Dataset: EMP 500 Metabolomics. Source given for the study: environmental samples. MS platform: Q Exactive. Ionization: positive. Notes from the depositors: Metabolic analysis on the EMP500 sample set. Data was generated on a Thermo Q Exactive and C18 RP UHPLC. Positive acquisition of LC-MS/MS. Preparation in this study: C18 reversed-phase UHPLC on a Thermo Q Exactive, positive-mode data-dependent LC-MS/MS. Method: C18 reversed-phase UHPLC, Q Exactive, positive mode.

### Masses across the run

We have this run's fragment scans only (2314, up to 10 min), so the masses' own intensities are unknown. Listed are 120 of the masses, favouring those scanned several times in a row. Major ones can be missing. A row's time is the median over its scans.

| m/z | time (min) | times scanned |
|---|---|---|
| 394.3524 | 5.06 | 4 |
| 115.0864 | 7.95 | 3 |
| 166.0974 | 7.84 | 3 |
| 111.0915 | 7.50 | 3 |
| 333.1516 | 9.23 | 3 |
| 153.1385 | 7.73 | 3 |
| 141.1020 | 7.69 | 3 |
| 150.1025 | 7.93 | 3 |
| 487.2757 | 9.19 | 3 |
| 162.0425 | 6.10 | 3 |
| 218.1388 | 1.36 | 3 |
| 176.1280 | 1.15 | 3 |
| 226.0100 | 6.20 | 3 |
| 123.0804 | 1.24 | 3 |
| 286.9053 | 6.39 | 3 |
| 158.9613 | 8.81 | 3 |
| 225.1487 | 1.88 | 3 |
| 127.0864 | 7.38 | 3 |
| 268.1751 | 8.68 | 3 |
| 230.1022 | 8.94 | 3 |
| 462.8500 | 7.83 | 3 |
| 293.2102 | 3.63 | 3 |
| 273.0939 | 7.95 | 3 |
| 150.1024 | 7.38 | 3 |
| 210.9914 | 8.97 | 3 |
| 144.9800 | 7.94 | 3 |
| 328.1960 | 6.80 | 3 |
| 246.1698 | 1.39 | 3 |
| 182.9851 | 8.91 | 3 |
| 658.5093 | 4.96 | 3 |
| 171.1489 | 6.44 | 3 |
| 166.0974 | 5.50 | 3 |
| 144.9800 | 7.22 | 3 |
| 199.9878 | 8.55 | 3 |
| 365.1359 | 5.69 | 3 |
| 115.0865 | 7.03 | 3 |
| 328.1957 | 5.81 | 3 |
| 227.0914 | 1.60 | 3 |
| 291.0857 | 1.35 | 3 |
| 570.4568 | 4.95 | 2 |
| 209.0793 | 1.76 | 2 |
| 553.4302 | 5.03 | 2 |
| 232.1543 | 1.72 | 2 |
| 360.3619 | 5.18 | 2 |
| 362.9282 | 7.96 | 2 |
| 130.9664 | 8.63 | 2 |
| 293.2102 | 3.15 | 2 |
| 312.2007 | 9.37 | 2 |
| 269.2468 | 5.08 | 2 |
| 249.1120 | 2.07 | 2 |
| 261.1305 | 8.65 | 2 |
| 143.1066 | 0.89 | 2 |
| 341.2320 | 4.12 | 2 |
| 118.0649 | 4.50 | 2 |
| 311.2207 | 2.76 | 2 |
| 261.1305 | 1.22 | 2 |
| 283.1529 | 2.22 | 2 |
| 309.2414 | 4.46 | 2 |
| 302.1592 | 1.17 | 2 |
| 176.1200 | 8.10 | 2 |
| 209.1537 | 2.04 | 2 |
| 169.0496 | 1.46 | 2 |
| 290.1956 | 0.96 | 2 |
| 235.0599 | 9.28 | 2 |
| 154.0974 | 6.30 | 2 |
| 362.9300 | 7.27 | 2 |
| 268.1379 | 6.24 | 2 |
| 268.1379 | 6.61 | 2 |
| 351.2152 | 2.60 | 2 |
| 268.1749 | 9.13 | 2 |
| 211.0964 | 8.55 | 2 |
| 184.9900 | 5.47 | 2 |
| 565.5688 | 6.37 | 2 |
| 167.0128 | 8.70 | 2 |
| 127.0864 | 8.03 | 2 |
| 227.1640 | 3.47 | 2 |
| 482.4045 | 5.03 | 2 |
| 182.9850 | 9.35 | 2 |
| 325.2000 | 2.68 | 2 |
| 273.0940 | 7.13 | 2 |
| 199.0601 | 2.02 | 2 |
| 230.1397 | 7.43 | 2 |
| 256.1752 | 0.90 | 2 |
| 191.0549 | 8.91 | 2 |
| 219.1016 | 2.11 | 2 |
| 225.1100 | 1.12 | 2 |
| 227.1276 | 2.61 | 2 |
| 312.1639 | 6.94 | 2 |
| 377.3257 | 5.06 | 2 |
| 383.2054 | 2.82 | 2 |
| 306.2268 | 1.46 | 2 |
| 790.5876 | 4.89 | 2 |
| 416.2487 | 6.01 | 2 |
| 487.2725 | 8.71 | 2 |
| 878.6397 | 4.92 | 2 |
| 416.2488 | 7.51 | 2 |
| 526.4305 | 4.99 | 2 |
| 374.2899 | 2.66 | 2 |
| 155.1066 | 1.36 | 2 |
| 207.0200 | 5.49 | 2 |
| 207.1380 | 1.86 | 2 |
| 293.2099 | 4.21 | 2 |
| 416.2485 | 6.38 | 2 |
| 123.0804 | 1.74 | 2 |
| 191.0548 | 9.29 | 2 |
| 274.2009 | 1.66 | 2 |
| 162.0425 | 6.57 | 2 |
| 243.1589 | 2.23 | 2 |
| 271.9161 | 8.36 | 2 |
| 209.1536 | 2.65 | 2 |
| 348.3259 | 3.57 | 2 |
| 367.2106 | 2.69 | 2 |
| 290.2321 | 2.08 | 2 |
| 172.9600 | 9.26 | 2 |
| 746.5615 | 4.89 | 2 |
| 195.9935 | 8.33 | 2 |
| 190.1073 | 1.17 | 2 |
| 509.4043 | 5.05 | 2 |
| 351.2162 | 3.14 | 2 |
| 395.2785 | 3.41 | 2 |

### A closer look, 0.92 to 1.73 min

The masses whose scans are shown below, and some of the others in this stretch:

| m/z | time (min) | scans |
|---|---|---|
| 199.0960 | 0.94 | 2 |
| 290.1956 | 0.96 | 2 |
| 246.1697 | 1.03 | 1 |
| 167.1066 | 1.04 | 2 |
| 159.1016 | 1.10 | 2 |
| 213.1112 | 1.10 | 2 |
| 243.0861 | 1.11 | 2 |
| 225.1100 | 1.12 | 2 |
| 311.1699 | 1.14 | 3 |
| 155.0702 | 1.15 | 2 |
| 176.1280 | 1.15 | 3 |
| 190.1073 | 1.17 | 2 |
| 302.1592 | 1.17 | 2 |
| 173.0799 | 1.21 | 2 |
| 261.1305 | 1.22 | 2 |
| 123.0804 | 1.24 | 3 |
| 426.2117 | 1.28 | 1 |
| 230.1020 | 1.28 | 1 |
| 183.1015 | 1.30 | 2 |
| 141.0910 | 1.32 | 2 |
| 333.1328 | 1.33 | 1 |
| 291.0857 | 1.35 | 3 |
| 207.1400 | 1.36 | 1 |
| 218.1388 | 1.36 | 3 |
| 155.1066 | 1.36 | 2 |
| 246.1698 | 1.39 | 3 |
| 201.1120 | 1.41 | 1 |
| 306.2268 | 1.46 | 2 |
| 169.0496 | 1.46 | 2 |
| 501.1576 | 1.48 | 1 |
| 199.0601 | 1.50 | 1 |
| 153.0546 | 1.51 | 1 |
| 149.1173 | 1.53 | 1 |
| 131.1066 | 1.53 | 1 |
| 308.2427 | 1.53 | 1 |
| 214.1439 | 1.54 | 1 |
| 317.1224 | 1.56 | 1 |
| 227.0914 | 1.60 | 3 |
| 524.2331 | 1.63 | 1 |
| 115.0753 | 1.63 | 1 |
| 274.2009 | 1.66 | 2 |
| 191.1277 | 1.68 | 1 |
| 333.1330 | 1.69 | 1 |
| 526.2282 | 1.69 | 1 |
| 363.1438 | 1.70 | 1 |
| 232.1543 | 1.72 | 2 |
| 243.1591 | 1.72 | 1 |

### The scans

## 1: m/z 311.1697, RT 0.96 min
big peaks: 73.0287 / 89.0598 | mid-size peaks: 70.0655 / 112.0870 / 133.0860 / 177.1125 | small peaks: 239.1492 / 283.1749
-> Fragments with one fitting formula: 89.0598 C4H9O2+, 73.0287 C3H5O2+, 70.0655 C4H8N+. Commonly read as 89.0598 (polyethylene glycol unit), 70.0655 (proline immonium), though other structures fit.

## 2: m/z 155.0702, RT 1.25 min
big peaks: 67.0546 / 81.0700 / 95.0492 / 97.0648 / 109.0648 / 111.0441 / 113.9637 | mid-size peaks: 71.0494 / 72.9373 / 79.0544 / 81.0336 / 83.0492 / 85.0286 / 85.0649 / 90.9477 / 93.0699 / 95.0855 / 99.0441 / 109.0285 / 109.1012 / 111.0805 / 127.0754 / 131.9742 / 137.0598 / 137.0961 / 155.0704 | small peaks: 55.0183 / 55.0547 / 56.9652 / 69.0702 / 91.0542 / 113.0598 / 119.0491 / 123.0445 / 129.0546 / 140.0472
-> Ion formula C8H11O3+; adduct and structure open. Estimated probability 1.00.
Peak assignments: 55.0183: C3H3O+; 55.0547: C4H7+; 67.0546: C5H7+ (loss of C3H4O3); 69.0702: C5H9+ (loss of C3H2O3); 71.0494: C4H7O+ (loss of C4H4O2); 79.0544: C6H7+ (loss of C2H4O3); 81.0336: C5H5O+ (loss of C3H6O2); 81.0700: C6H9+ (loss of C2H2O3); 83.0492: C5H7O+ (loss of C3H4O2); 85.0286: C4H5O2+ (loss of C4H6O); 85.0649: C5H9O+ (loss of C3H2O2); 91.0542: C7H7+ (loss of CH2O2 + H2O); 93.0699: C7H9+ (loss of CH2O3); 95.0492: C6H7O+ (loss of C2H4O2); 97.0648: C6H9O+ (loss of C2H2O2); 99.0441: C5H7O2+ (loss of C3H4O); 109.0285: C6H5O2+ (loss of C2H6O); 109.0648: C7H9O+ (loss of CH2O2); 111.0441: C6H7O2+ (loss of C2H4O); 111.0805: C7H11O+ (loss of CO2); 113.0598: C6H9O2+ (loss of C2H2O); 119.0491: C8H7O+ (loss of 2 H2O); 123.0445: C7H7O2+ (loss of CH4O); 127.0754: C7H11O2+ (loss of CO); 129.0546: C6H9O3+ (loss of C2H2); 137.0598: C8H9O2+ (loss of H2O); 155.0704: C8H11O3+ (precursor)

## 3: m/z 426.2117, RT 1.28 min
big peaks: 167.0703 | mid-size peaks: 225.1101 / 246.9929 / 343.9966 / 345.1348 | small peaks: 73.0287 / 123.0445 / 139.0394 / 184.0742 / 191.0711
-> Ion C21H32NO8+, likely [M+NH4]+ of C21H28O8; structure open. Estimated probability 0.94.
Peak assignments: 73.0287: C3H5O2+; 123.0445: C7H7O2+; 139.0394: C7H7O3+; 167.0703: C9H11O3+; 191.0711: C11H11O3+; 345.1348: C19H21O6+

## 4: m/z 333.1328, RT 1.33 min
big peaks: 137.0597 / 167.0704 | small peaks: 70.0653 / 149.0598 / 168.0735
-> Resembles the [M+H]+ spectrum of Epiafzelechin Trimethyl Ether (COc1ccc(C2Oc3cc(OC)cc(OC)c3CC2O)cc1, m/z 317.1384); the precursor differs by +O. That gives C18H20O6 ([M+H]+). The scaffold is a hypothesis.
Peak assignments: 137.0597: C8H9O2+; 167.0704: C9H11O3+

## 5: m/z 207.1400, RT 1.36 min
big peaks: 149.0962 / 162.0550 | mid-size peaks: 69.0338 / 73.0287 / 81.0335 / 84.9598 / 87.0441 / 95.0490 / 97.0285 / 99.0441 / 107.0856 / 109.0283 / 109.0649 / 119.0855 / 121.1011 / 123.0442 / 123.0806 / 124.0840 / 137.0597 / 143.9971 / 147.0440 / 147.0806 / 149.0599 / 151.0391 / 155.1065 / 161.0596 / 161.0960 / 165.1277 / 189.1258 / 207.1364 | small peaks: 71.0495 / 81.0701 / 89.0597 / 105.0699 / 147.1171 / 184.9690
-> Fragments with one fitting formula: 165.1277 C11H17O+, 147.1171 C11H15+, 107.0856 C8H11+, 89.0597 C4H9O2+, 87.0441 C4H7O2+, 81.0701 C6H9+, 73.0287 C3H5O2+, 71.0495 C4H7O+, 69.0338 C4H5O+.

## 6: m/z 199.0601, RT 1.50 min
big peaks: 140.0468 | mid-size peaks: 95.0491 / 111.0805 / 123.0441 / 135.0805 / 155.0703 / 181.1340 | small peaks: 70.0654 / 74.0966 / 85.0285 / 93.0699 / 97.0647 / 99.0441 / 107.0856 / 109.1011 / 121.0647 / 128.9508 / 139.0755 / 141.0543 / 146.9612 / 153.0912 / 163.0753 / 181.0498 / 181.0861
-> Ion C9H11O5+, likely [M+H]+ of C9H10O5; structure open. Estimated probability 0.94.
Peak assignments: 85.0285: C4H5O2+; 93.0699: C7H9+; 95.0491: C6H7O+; 97.0647: C6H9O+; 99.0441: C5H7O2+; 111.0805: C7H11O+ (loss of C2O4); 121.0647: C8H9O+ (loss of CH2O4); 123.0441: C7H7O2+ (loss of C2H4O3); 140.0468: C7H8O3+•; 141.0543: C7H9O3+ (loss of C2H2O2); 155.0703: C8H11O3+ (loss of CO2); 181.0498: C9H9O4+ (loss of H2O)

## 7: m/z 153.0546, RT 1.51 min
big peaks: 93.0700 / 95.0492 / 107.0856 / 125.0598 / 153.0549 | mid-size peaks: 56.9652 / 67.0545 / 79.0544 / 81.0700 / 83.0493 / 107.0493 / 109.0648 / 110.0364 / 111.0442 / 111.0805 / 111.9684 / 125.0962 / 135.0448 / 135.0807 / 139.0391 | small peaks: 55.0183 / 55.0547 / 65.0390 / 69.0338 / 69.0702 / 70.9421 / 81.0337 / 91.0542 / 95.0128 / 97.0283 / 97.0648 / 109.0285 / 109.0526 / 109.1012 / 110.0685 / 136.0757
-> Ion formula C8H9O3+; adduct and structure open. May be an in-source fragment. Estimated probability 1.00.
Peak assignments: 55.0183: C3H3O+ (loss of C5H6O2); 55.0547: C4H7+ (loss of C4H2O3); 65.0390: C5H5+ (loss of C3H4O3); 67.0545: C5H7+ (loss of C3H2O3); 69.0338: C4H5O+ (loss of C4H4O2); 69.0702: C5H9+ (loss of C3O3); 79.0544: C6H7+ (loss of C2H2O3); 81.0337: C5H5O+ (loss of C3H4O2); 81.0700: C6H9+ (loss of C2O3); 83.0493: C5H7O+ (loss of C3H2O2); 91.0542: C7H7+ (loss of CH2O3); 95.0128: C5H3O2+ (loss of C3H6O); 95.0492: C6H7O+ (loss of C2H2O2); 97.0283: C5H5O2+ (loss of C3H4O); 97.0648: C6H9O+ (loss of C2O2); 107.0493: C7H7O+ (loss of CH2O2); 109.0285: C6H5O2+ (loss of C2H4O); 109.0648: C7H9O+ (loss of CO2); 110.0364: C6H6O2+•; 111.0442: C6H7O2+ (loss of C2H2O); 125.0598: C7H9O2+ (loss of CO); 135.0448: C8H7O2+ (loss of H2O); 139.0391: C7H7O3+ (loss of CH2); 153.0549: C8H9O3+ (precursor)

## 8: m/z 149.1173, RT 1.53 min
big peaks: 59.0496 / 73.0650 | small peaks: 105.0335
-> Ion C7H17O3+, likely [M+H]+ of C7H16O3; structure open. Estimated probability 0.96.
Peak assignments: 59.0496: C3H7O+ (loss of C4H10O2); 73.0650: C4H9O+ (loss of C3H8O2)

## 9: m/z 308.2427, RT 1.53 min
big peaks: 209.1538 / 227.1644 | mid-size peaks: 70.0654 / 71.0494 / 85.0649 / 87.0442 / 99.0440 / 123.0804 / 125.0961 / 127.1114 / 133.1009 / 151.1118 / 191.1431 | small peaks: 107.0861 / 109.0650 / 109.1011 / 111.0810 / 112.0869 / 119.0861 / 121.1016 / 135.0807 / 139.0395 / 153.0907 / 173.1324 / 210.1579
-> Ion C15H34NO5+, likely [M+NH4]+ of C15H30O5; structure open. Estimated probability 0.76.
Peak assignments: 71.0494: C4H7O+; 85.0649: C5H9O+; 87.0442: C4H7O2+; 99.0440: C5H7O2+; 107.0861: C8H11+; 109.0650: C7H9O+; 109.1011: C8H13+; 111.0810: C7H11O+; 119.0861: C9H11+; 121.1016: C9H13+; 123.0804: C8H11O+; 125.0961: C8H13O+; 127.1114: C8H15O+; 133.1009: C10H13+; 135.0807: C9H11O+; 151.1118: C10H15O+; 153.0907: C9H13O2+; 191.1431: C13H19O+; 209.1538: C13H21O2+; 227.1644: C13H23O3+

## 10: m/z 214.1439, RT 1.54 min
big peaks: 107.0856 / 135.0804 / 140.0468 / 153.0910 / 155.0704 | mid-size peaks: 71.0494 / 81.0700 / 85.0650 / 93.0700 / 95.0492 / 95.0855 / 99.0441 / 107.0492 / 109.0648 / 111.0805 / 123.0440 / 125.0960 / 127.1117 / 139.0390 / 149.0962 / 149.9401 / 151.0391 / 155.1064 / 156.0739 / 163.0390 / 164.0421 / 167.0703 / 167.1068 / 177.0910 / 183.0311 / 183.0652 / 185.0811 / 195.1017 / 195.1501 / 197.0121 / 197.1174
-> Ion C11H20NO3+, likely [M+NH4]+ of C11H16O3; structure open. Estimated probability 0.95.
Peak assignments: 71.0494: C4H7O+; 81.0700: C6H9+; 85.0650: C5H9O+; 93.0700: C7H9+; 95.0492: C6H7O+; 95.0855: C7H11+; 99.0441: C5H7O2+; 107.0492: C7H7O+; 107.0856: C8H11+; 109.0648: C7H9O+; 111.0805: C7H11O+; 125.0960: C8H13O+ (loss of C3H7NO2); 127.1117: C8H15O+ (loss of C3H5NO2); 135.0804: C9H11O+; 140.0468: C7H8O3+•; 149.0962: C10H13O+; 153.0910: C9H13O2+ (loss of C2H7NO); 155.0704: C8H11O3+ (loss of C3H9N); 155.1064: C9H15O2+ (loss of C2H5NO); 167.1068: C10H15O2+ (loss of CH5NO); 197.1174: C11H17O3+ (loss of NH3)

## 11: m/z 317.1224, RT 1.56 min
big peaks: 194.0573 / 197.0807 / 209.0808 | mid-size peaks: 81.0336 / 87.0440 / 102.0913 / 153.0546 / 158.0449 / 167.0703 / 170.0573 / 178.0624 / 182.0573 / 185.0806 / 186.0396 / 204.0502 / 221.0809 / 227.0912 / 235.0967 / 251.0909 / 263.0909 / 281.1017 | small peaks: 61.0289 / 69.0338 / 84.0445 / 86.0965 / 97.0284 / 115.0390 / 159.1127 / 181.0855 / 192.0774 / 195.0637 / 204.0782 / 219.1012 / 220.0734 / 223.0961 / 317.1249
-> Ion C14H21O8+, likely [M+H]+ of C14H20O8; structure open. Estimated probability 0.95.
Peak assignments: 61.0289: C2H5O2+; 69.0338: C4H5O+; 81.0336: C5H5O+; 87.0440: C4H7O2+; 97.0284: C5H5O2+; 115.0390: C5H7O3+; 153.0546: C8H9O3+; 167.0703: C9H11O3+; 170.0573: C8H10O4+•; 178.0624: C10H10O3+•; 181.0855: C10H13O3+; 182.0573: C9H10O4+•; 185.0806: C9H13O4+; 194.0573: C10H10O4+•; 197.0807: C10H13O4+; 209.0808: C11H13O4+; 219.1012: C13H15O3+; 221.0809: C12H13O4+; 223.0961: C12H15O4+ (loss of C2H6O4); 227.0912: C11H15O5+ (loss of C3H6O3); 235.0967: C13H15O4+; 251.0909: C13H15O5+; 263.0909: C14H15O5+ (loss of 3 H2O); 281.1017: C14H17O6+ (loss of 2 H2O); 317.1249: C14H21O8+ (precursor)

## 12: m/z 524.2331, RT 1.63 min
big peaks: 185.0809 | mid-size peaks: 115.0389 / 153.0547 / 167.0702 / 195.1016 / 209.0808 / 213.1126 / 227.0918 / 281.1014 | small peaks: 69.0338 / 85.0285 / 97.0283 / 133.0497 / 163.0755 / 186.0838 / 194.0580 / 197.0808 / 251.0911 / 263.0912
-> Level 3: related to the [M+NH4]+ ion of Kelampayoside A, COc1cc(OC2OC(COC3OCC(O)(CO)C3O)C(O)C(O)C2O)cc(OC)c1OC, with +C2H4 (+28.0313 Da). That gives C22H34O13 ([M+NH4]+). The link is tentative.
Peak assignments: 69.0338: C4H5O+; 85.0285: C4H5O2+; 97.0283: C5H5O2+; 115.0389: C5H7O3+; 133.0497: C5H9O4+; 153.0547: C8H9O3+; 167.0702: C9H11O3+; 185.0809: C9H13O4+; 195.1016: C11H15O3+; 197.0808: C10H13O4+; 209.0808: C11H13O4+; 213.1126: C11H17O4+; 227.0918: C11H15O5+; 251.0911: C13H15O5+; 263.0912: C14H15O5+; 281.1014: C14H17O6+

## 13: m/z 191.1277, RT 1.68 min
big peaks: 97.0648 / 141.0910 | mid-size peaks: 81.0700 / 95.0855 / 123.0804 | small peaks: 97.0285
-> Ion C9H19O4+, likely [M+H]+ of C9H18O4; structure open. Estimated probability 0.95.
Chance of each structure for C9H18O4 [M+H]+: 2-(methoxymethyl)-4,6-dimethyloxane-3,5-diol, COCC1OC(C)C(O)C(C)C1O: 0.04; methyl (6S)-6,8-dihydroxyoctanoate, COC(=O)CCCCC(O)CCO: 0.04; 2-(methoxymethyl)-5,6-dimethyloxane-3,4-diol, COCC1OC(C)C(C)C(O)C1O: 0.04; not listed: 0.88
Peak assignments: 81.0700: C6H9+; 95.0855: C7H11+; 97.0285: C5H5O2+; 97.0648: C6H9O+; 123.0804: C8H11O+; 141.0910: C8H13O2+

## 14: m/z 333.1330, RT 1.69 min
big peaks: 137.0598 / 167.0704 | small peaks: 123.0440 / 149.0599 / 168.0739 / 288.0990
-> Level 3: related to the [M+H]+ ion of Epiafzelechin Trimethyl Ether, COc1ccc(C2Oc3cc(OC)cc(OC)c3CC2O)cc1, with +O (+15.9949 Da). Formula C18H20O6, [M+H]+. The scaffold is a hypothesis.
Peak assignments: 123.0440: C7H7O2+; 137.0598: C8H9O2+; 167.0704: C9H11O3+

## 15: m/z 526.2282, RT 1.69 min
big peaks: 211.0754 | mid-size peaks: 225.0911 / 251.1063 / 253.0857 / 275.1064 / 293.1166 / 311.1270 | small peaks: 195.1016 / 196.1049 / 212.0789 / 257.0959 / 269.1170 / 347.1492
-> Ion C25H36NO11+, likely [M+NH4]+ of C25H32O11; structure open. Estimated probability 0.95. Likely class: Diarylheptanoids.
Peak assignments: 195.1016: C11H15O3+; 211.0754: C14H11O2+; 225.0911: C15H13O2+; 251.1063: C17H15O2+; 253.0857: C16H13O3+; 257.0959: C19H13O+; 269.1170: C17H17O3+; 275.1064: C19H15O2+; 347.1492: C19H23O6+

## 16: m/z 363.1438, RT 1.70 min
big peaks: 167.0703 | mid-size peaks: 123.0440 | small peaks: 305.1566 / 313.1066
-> Ion formula C19H23O7+; adduct and structure open. Estimated probability 0.99.
Peak assignments: 123.0440: C7H7O2+; 167.0703: C9H11O3+; 313.1066: C18H17O5+

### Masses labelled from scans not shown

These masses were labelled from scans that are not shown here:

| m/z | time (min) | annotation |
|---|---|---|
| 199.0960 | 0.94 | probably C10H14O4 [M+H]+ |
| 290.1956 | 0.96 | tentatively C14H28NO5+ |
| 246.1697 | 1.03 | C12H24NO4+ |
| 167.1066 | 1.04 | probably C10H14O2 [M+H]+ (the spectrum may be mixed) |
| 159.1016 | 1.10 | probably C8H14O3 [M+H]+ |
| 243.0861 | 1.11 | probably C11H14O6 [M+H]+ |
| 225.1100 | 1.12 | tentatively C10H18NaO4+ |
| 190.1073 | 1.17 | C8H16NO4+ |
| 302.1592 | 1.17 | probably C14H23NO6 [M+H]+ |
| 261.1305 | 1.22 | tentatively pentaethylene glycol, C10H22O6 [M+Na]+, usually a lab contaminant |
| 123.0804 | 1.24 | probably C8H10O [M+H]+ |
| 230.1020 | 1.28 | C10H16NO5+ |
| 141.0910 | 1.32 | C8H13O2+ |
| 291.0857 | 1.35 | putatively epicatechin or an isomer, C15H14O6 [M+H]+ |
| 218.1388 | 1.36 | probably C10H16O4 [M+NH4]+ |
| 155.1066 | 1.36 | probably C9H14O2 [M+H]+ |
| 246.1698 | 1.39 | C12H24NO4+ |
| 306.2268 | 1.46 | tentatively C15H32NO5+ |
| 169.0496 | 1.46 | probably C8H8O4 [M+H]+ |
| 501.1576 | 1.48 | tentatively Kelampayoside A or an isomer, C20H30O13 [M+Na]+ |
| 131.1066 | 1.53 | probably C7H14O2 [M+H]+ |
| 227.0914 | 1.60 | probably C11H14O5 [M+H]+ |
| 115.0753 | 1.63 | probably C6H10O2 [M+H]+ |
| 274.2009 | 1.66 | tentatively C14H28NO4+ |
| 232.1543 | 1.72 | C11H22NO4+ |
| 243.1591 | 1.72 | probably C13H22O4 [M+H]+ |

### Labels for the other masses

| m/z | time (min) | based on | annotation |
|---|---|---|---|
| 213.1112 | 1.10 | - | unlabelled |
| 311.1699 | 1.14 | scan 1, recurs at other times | unlabelled (perhaps background, or a peak's tail) |
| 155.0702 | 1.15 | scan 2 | C8H11O3+ |
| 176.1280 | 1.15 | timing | probably [M+NH4]+ of the molecule that gives 159.1016 (C8H14O3) |
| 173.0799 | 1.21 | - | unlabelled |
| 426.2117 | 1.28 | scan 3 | probably C21H28O8 [M+NH4]+ |
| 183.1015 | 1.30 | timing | probably [M+H-H2O]+ of the molecule that gives 218.1388 (C10H16O4) |
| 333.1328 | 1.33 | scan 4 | probably C18H20O6 [M+H]+ |
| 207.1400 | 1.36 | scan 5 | unlabelled |
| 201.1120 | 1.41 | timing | probably [M+H]+ of the molecule that gives 218.1388 (C10H16O4) |
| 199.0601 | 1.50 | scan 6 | probably C9H10O5 [M+H]+ |
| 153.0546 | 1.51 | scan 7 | C8H9O3+ |
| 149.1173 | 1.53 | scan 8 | probably C7H16O3 [M+H]+ |
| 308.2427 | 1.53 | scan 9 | probably C15H30O5 [M+NH4]+ |
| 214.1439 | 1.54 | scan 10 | probably C11H16O3 [M+NH4]+ |
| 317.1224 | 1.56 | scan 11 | probably C14H20O8 [M+H]+ |
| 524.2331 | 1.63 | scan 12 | probably C22H34O13 [M+NH4]+ |
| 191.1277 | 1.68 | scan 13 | probably C9H18O4 [M+H]+ |
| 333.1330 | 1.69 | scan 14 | probably C18H20O6 [M+H]+ |
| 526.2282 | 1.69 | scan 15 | probably C25H32O11 [M+NH4]+ |
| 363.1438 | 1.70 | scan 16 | C19H23O7+ |

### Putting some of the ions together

- At 1.10 min, 2 masses probably come from one molecule, C8H14O3: 159.1016 [M+H]+ and 176.1280 [M+NH4]+.
- At 1.36 min, 3 masses probably come from one molecule, C10H16O4: 218.1388 [M+NH4]+, 201.1120 [M+H]+ and 183.1015 [M+H-H2O]+.